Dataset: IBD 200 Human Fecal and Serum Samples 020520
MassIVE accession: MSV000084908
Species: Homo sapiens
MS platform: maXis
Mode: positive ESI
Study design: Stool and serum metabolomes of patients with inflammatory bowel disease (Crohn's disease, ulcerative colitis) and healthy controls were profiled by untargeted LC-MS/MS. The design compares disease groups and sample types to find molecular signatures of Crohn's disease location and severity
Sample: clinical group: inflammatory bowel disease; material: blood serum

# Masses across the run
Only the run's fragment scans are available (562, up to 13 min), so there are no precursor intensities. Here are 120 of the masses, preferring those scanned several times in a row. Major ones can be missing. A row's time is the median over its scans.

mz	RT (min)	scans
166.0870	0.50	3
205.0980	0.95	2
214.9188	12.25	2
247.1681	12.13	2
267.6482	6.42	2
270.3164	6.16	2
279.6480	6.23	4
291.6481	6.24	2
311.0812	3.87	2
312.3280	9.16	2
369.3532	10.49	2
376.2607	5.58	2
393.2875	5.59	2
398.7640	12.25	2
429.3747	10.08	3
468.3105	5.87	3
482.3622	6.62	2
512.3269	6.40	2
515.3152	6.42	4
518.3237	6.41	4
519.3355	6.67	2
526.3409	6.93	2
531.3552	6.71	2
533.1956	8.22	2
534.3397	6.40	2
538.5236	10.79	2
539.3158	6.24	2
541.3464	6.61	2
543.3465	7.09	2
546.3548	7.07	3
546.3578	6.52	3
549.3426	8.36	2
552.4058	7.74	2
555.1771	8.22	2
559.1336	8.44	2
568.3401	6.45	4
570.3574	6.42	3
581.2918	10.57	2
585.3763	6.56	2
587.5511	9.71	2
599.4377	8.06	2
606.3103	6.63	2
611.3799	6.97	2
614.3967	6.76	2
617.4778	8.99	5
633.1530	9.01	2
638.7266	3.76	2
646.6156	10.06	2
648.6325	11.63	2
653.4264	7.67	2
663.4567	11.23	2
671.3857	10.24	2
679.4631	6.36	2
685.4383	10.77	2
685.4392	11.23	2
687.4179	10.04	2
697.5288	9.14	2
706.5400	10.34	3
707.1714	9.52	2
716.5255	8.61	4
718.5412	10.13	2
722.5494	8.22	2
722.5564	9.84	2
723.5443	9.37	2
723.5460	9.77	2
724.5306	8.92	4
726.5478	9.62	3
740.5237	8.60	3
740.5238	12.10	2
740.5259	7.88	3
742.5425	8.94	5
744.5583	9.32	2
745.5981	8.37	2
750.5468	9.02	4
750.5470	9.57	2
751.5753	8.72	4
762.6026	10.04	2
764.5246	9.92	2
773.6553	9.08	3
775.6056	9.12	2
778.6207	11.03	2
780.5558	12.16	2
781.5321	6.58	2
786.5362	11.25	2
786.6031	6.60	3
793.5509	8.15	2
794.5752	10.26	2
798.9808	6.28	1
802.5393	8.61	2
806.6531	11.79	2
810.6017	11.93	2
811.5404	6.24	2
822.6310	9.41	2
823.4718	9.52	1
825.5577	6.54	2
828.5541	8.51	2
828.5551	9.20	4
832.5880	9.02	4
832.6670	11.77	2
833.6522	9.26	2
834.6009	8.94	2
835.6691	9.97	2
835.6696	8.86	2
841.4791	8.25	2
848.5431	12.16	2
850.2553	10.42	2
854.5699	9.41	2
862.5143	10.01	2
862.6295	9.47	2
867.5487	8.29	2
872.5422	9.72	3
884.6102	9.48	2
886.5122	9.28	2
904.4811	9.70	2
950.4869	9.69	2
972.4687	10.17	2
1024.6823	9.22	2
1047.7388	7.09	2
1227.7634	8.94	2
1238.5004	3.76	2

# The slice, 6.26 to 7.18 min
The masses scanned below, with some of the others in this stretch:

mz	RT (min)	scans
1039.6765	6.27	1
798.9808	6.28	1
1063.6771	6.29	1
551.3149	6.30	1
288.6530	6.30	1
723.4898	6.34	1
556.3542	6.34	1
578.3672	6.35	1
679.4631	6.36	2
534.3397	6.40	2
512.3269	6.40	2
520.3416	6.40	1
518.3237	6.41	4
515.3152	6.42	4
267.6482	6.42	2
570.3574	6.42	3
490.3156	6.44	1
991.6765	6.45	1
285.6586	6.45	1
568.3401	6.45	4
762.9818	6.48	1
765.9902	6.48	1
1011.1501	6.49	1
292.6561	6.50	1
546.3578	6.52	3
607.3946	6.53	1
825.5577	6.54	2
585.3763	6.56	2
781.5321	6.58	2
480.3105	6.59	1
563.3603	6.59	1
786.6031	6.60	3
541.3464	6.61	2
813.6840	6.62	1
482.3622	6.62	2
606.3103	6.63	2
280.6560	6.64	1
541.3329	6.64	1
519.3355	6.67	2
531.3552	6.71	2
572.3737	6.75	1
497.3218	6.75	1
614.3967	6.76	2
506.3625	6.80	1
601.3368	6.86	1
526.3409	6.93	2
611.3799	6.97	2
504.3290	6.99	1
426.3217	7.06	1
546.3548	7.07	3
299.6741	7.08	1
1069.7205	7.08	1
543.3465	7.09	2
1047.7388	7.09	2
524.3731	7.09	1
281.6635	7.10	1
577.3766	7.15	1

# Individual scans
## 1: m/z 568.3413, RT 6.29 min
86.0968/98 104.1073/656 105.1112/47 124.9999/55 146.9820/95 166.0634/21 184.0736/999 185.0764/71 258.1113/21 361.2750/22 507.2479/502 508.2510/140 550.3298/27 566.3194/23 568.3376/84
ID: Probably LPC 22:6, C30H50NO7P, as [M+H]+.
Annotated peaks:
86.0968 C5H12N+
104.1073 C5H14NO+
124.9999 C2H6O4P+
568.3376 precursor

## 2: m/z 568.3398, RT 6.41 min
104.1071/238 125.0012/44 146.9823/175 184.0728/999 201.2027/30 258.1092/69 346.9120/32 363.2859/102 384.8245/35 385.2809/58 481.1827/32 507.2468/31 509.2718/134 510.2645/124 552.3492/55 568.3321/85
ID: Best ion formula, uncertain: C28H52NNaO7P+. Likely class: Glycerophospholipids. This scan alone may not settle the call.
Annotated peaks:
104.1071 C5H14NO+
146.9823 C2H5NaO4P+
568.3321 precursor

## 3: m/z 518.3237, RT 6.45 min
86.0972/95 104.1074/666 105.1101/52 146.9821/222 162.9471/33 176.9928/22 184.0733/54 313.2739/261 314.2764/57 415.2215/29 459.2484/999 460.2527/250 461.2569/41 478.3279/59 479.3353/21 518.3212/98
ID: LPC 16:0, C24H50NO7P, [M+Na]+ (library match). Class: lysophosphatidylcholine.
Annotated peaks:
86.0972 C5H12N+
104.1074 C5H14NO+
146.9821 C2H5NaO4P+
313.2739 C19H37O3+
415.2215 C19H37NaO6P+
459.2484 C21H41NaO7P+ (C3H9N lost)
518.3212 precursor

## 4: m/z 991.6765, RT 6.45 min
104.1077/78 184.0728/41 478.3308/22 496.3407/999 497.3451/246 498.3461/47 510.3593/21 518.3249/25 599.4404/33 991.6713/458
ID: Comes out with scan 3, and together they fit one molecule, C24H50NO7P, as [M+Na]+ there and [2M+H]+ here. The ion is then C48H101N2O14P2+.
Annotated peaks:
104.1077 C5H14NO+
496.3407 C24H51NO7P+
991.6713 precursor

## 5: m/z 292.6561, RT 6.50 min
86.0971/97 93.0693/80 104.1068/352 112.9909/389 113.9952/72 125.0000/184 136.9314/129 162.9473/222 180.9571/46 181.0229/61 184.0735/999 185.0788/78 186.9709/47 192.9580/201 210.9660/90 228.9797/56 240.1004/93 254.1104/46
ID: By mass alone: 86.0971 C5H12N+.

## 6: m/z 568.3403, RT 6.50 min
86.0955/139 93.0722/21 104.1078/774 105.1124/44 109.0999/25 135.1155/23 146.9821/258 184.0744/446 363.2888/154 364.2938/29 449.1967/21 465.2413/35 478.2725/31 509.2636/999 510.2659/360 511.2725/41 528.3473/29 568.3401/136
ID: C28H52NNaO7P+; most likely C28H52NO7P as [M+Na]+. No structure assigned. Likely class: Glycerophospholipids.
Annotated peaks:
104.1078 C5H14NO+
146.9821 C2H5NaO4P+
509.2636 C25H43NaO7P+ (C3H9N lost)
568.3401 precursor

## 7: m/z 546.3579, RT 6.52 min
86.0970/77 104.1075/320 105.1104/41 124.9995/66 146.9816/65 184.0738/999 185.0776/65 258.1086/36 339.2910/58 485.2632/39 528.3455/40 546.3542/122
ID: Appears at about the same time as scan 6, and together they fit one molecule, C28H52NO7P, as [M+Na]+ there and [M+H]+ here. Probably LPC 20:3, C28H52NO7P, as [M+H]+.
Annotated peaks:
86.0970 C5H12N+
104.1075 C5H14NO+
124.9995 C2H6O4P+
339.2910 C21H39O3+
546.3542 precursor

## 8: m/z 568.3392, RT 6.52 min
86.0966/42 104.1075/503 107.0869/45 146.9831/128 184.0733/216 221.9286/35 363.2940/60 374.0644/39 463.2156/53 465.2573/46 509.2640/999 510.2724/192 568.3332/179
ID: Appears at about the same time as scan 7, and together they fit one molecule, C28H52NO7P, as [M+H]+ there and [M+Na]+ here. That would make the ion C28H52NNaO7P+.
Annotated peaks:
86.0966 C5H12N+
104.1075 C5H14NO+
146.9831 C2H5NaO4P+
509.2640 C25H43NaO7P+ (C3H9N lost)
510.2724 C25H44NaO7P+•
568.3332 precursor

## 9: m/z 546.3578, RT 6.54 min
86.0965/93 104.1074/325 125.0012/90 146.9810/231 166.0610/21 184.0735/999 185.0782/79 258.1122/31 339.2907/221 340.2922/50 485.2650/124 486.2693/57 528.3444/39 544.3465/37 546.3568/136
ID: Comes out with scan 6, and the two masses fit one molecule, C28H52NO7P, as [M+Na]+ there and [M+H]+ here. Probably LPC 20:3, C28H52NO7P, as [M+H]+.
Annotated peaks:
86.0965 C5H12N+
104.1074 C5H14NO+
339.2907 C21H39O3+
546.3568 precursor

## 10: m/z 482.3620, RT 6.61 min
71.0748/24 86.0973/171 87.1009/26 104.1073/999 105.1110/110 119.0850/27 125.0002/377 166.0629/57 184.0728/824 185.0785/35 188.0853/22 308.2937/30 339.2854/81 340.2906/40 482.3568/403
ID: [M+H]+ of LPC O-16:0, C24H52NO6P; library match, given at the level the spectrum supports. Compound class: ether lysophosphatidylcholine.
Annotated peaks:
86.0973 C5H12N+
104.1073 C5H14NO+
125.0002 C2H6O4P+
166.0629 C5H13NO3P+
482.3568 precursor

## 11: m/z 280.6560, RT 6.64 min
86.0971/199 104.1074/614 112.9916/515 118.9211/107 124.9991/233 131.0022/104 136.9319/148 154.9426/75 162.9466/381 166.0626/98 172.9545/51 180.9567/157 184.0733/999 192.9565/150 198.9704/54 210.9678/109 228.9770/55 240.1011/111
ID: Reads as inorganic or metal-containing ion.

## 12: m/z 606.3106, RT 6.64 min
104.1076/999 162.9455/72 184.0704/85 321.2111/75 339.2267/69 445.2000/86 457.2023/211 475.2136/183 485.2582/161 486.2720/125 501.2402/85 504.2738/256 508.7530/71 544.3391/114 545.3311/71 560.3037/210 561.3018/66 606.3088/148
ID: Mass differences fit CH2O2 to 560.3037. By mass alone: 104.1076 C5H14NO+. Possible markers: 104.1076 (choline).

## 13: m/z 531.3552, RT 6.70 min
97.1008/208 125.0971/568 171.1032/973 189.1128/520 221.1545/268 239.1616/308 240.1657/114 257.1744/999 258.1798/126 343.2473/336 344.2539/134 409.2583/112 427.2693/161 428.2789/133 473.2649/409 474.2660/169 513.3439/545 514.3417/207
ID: Best ion formula, uncertain: C28H51O9+.
Annotated peaks:
97.1008 C7H13+
125.0971 C8H13O+
189.1128 C9H17O4+
221.1545 C14H21O2+
257.1744 C14H25O4+
343.2473 C19H35O5+
427.2693 C23H39O7+
428.2789 C23H40O7+•
513.3439 C28H49O8+ (H2O lost)
Candidates for C28H50O9 [M+H]+, with the chance of each:
CC(C)(CO)COC(=O)CCCCCCCC(=O)OCC(C)(C)COC(=O)CCCCCCCC(=O)O (in silico) 10%
not listed 90%

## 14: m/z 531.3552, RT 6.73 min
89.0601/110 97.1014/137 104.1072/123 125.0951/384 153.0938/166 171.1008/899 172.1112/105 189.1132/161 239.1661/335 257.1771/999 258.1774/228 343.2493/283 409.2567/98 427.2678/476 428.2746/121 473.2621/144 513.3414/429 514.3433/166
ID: By mass alone: 104.1072 C5H14NO+, 97.1014 C7H13+, 89.0601 C4H9O2+.

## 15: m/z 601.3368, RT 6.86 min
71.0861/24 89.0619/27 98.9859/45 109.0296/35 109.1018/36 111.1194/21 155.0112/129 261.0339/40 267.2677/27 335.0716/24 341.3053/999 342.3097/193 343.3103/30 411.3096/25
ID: Probably LPI 18:0, C27H53O12P, as [M+H]+.
Annotated peaks:
155.0112 C3H8O5P+
341.3053 C21H41O3+

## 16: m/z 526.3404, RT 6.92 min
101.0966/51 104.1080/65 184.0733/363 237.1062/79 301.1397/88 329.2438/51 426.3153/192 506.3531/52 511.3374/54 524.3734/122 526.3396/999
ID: By mass alone: 104.1080 C5H14NO+, 101.0966 C6H13O+. Possible markers: 104.1080 (choline).

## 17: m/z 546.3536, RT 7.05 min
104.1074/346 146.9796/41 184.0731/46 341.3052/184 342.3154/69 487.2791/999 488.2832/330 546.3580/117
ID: C26H54NO7P, seen as [M+Na]+: LPC 18:0. Class: lysophosphatidylcholine.
Annotated peaks:
104.1074 C5H14NO+
341.3052 C21H41O3+
487.2791 C23H45NaO7P+ (C3H9N lost)
546.3580 precursor

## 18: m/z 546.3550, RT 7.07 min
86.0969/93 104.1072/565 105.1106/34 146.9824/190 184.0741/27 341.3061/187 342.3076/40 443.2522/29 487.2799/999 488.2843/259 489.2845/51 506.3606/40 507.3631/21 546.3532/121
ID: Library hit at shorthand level: LPC 18:0 | C26H54NO7P | [M+Na]+. Compound class: lysophosphatidylcholine.
Annotated peaks:
86.0969 C5H12N+
104.1072 C5H14NO+
146.9824 C2H5NaO4P+
341.3061 C21H41O3+
487.2799 C23H45NaO7P+ (C3H9N lost)
546.3532 precursor

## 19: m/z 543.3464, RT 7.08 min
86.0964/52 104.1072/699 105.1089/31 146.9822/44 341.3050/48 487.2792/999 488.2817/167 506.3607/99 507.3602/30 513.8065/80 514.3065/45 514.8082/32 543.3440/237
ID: By mass alone: 104.1072 C5H14NO+, 86.0964 C5H12N+. Possible markers: 104.1072 (choline).

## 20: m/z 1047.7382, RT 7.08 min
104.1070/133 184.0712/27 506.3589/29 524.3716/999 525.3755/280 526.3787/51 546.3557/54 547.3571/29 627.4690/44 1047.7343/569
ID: Appears at about the same time as scan 17, and together they fit one molecule, C26H54NO7P, as [M+Na]+ there and [2M+H]+ here. So this ion is probably C52H109N2O14P2+.

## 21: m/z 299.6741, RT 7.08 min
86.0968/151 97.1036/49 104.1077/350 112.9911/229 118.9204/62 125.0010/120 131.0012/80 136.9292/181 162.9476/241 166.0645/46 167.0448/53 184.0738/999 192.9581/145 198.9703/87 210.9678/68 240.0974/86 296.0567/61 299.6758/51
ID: By mass alone: 86.0968 C5H12N+.

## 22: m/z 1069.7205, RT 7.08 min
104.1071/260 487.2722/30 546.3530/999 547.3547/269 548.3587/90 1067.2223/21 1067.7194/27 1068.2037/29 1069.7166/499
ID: Appears at about the same time as scan 17, and together they fit one molecule, C26H54NO7P, as [M+Na]+ there and [2M+Na]+ here. That would make the ion C52H108N2NaO14P2+.

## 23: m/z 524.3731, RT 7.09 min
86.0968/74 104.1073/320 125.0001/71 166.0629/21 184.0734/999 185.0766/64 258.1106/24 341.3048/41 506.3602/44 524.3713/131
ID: Elutes with scan 17, and together they fit one molecule, C26H54NO7P, as [M+Na]+ there and [M+H]+ here. Lipid: LPC 18:0 (C26H54NO7P, [M+H]+).
Annotated peaks:
86.0968 C5H12N+
104.1073 C5H14NO+
125.0001 C2H6O4P+
341.3048 C21H41O3+
506.3602 C26H53NO6P+ (H2O lost)
524.3713 precursor

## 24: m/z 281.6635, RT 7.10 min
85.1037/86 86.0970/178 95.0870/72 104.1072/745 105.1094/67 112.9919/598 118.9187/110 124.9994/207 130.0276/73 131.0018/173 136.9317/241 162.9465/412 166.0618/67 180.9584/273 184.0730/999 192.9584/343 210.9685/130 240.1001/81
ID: No confident match or formula.

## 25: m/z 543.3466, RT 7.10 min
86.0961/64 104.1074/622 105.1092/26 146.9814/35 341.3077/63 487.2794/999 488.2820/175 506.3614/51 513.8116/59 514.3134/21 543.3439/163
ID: By mass alone: 104.1074 C5H14NO+, 86.0961 C5H12N+. Possible markers: 104.1074 (choline).

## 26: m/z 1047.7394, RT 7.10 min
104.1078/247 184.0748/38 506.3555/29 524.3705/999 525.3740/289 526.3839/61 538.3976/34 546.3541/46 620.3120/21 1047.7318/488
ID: Appears at about the same time as scan 17, and the two masses fit one molecule, C26H54NO7P, as [M+Na]+ there and [2M+H]+ here. So this ion is probably C52H109N2O14P2+.

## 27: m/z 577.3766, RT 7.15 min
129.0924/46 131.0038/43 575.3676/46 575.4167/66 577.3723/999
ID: Best ion formula, uncertain: C33H53O8+.

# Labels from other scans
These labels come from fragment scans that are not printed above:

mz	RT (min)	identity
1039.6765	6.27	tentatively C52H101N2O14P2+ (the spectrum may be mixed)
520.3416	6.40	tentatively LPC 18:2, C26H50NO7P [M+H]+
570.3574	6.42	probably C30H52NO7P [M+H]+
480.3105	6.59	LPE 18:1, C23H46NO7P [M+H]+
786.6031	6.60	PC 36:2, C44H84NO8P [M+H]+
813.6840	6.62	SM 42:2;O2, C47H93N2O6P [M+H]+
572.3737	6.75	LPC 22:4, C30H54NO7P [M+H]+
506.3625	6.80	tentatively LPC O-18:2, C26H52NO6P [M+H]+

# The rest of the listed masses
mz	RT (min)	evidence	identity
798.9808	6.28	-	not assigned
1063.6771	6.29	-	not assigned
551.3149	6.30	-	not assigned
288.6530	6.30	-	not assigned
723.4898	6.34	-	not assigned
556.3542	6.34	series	likely a PEG-type polymer or detergent, in a series 44.026 Da apart in neutral mass
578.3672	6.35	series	likely a PEG-type polymer or detergent, in a series 44.026 Da apart in neutral mass
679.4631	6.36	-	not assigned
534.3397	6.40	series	likely a PEG-type polymer or detergent, in a series 44.026 Da apart in neutral mass
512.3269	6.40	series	likely a PEG-type polymer or detergent, in a series 44.026 Da apart in neutral mass
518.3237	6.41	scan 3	putatively LPC 16:0, C24H50NO7P [M+Na]+
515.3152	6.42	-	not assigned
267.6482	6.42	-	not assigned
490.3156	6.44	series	likely a PEG-type polymer or detergent, in a series 44.026 Da apart in neutral mass
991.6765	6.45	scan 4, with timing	probably [2M+H]+ of the molecule that gives 518.3237 (putatively LPC 16:0)
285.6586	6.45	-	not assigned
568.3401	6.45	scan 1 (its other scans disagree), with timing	likely LPC 22:6, C30H50NO7P [M+H]+, though it may just be [M+Na]+ of the molecule that gives 546.3578 (likely LPC 20:3)
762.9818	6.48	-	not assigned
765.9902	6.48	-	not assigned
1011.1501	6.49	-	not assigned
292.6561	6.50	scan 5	not assigned
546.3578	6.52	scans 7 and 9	likely LPC 20:3, C28H52NO7P [M+H]+
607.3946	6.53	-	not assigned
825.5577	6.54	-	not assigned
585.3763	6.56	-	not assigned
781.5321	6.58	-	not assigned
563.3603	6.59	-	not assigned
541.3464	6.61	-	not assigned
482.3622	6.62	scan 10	putatively LPC O-16:0, C24H52NO6P [M+H]+
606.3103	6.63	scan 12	not assigned
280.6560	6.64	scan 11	probably an inorganic or metal-containing ion
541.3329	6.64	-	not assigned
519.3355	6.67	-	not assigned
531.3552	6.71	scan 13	tentatively C28H51O9+
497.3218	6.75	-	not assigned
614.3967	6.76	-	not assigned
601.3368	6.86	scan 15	likely LPI 18:0, C27H53O12P [M+H]+
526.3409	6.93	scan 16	not assigned
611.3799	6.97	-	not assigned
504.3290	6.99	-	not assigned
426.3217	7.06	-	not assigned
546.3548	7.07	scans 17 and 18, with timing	probably [M+Na]+ of the molecule that gives 524.3731 (LPC 18:0)
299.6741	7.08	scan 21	not assigned
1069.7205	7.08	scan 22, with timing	probably [2M+Na]+ of the molecule that gives 524.3731 (LPC 18:0)
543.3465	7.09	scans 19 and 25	not assigned
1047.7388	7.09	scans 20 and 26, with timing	probably [2M+H]+ of the molecule that gives 524.3731 (LPC 18:0)
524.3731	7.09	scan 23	LPC 18:0, C26H54NO7P [M+H]+
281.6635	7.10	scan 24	not assigned
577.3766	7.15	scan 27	tentatively C33H53O8+

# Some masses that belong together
- At 6.41 min, 2 masses probably come from one molecule, putatively LPC 16:0 (C24H50NO7P): 518.3237 [M+Na]+ and 991.6765 [2M+H]+.
- At 7.09 min, 4 masses probably come from one molecule, LPC 18:0 (C26H54NO7P): 524.3731 [M+H]+, 546.3548 [M+Na]+, 1047.7388 [2M+H]+ and 1069.7205 [2M+Na]+.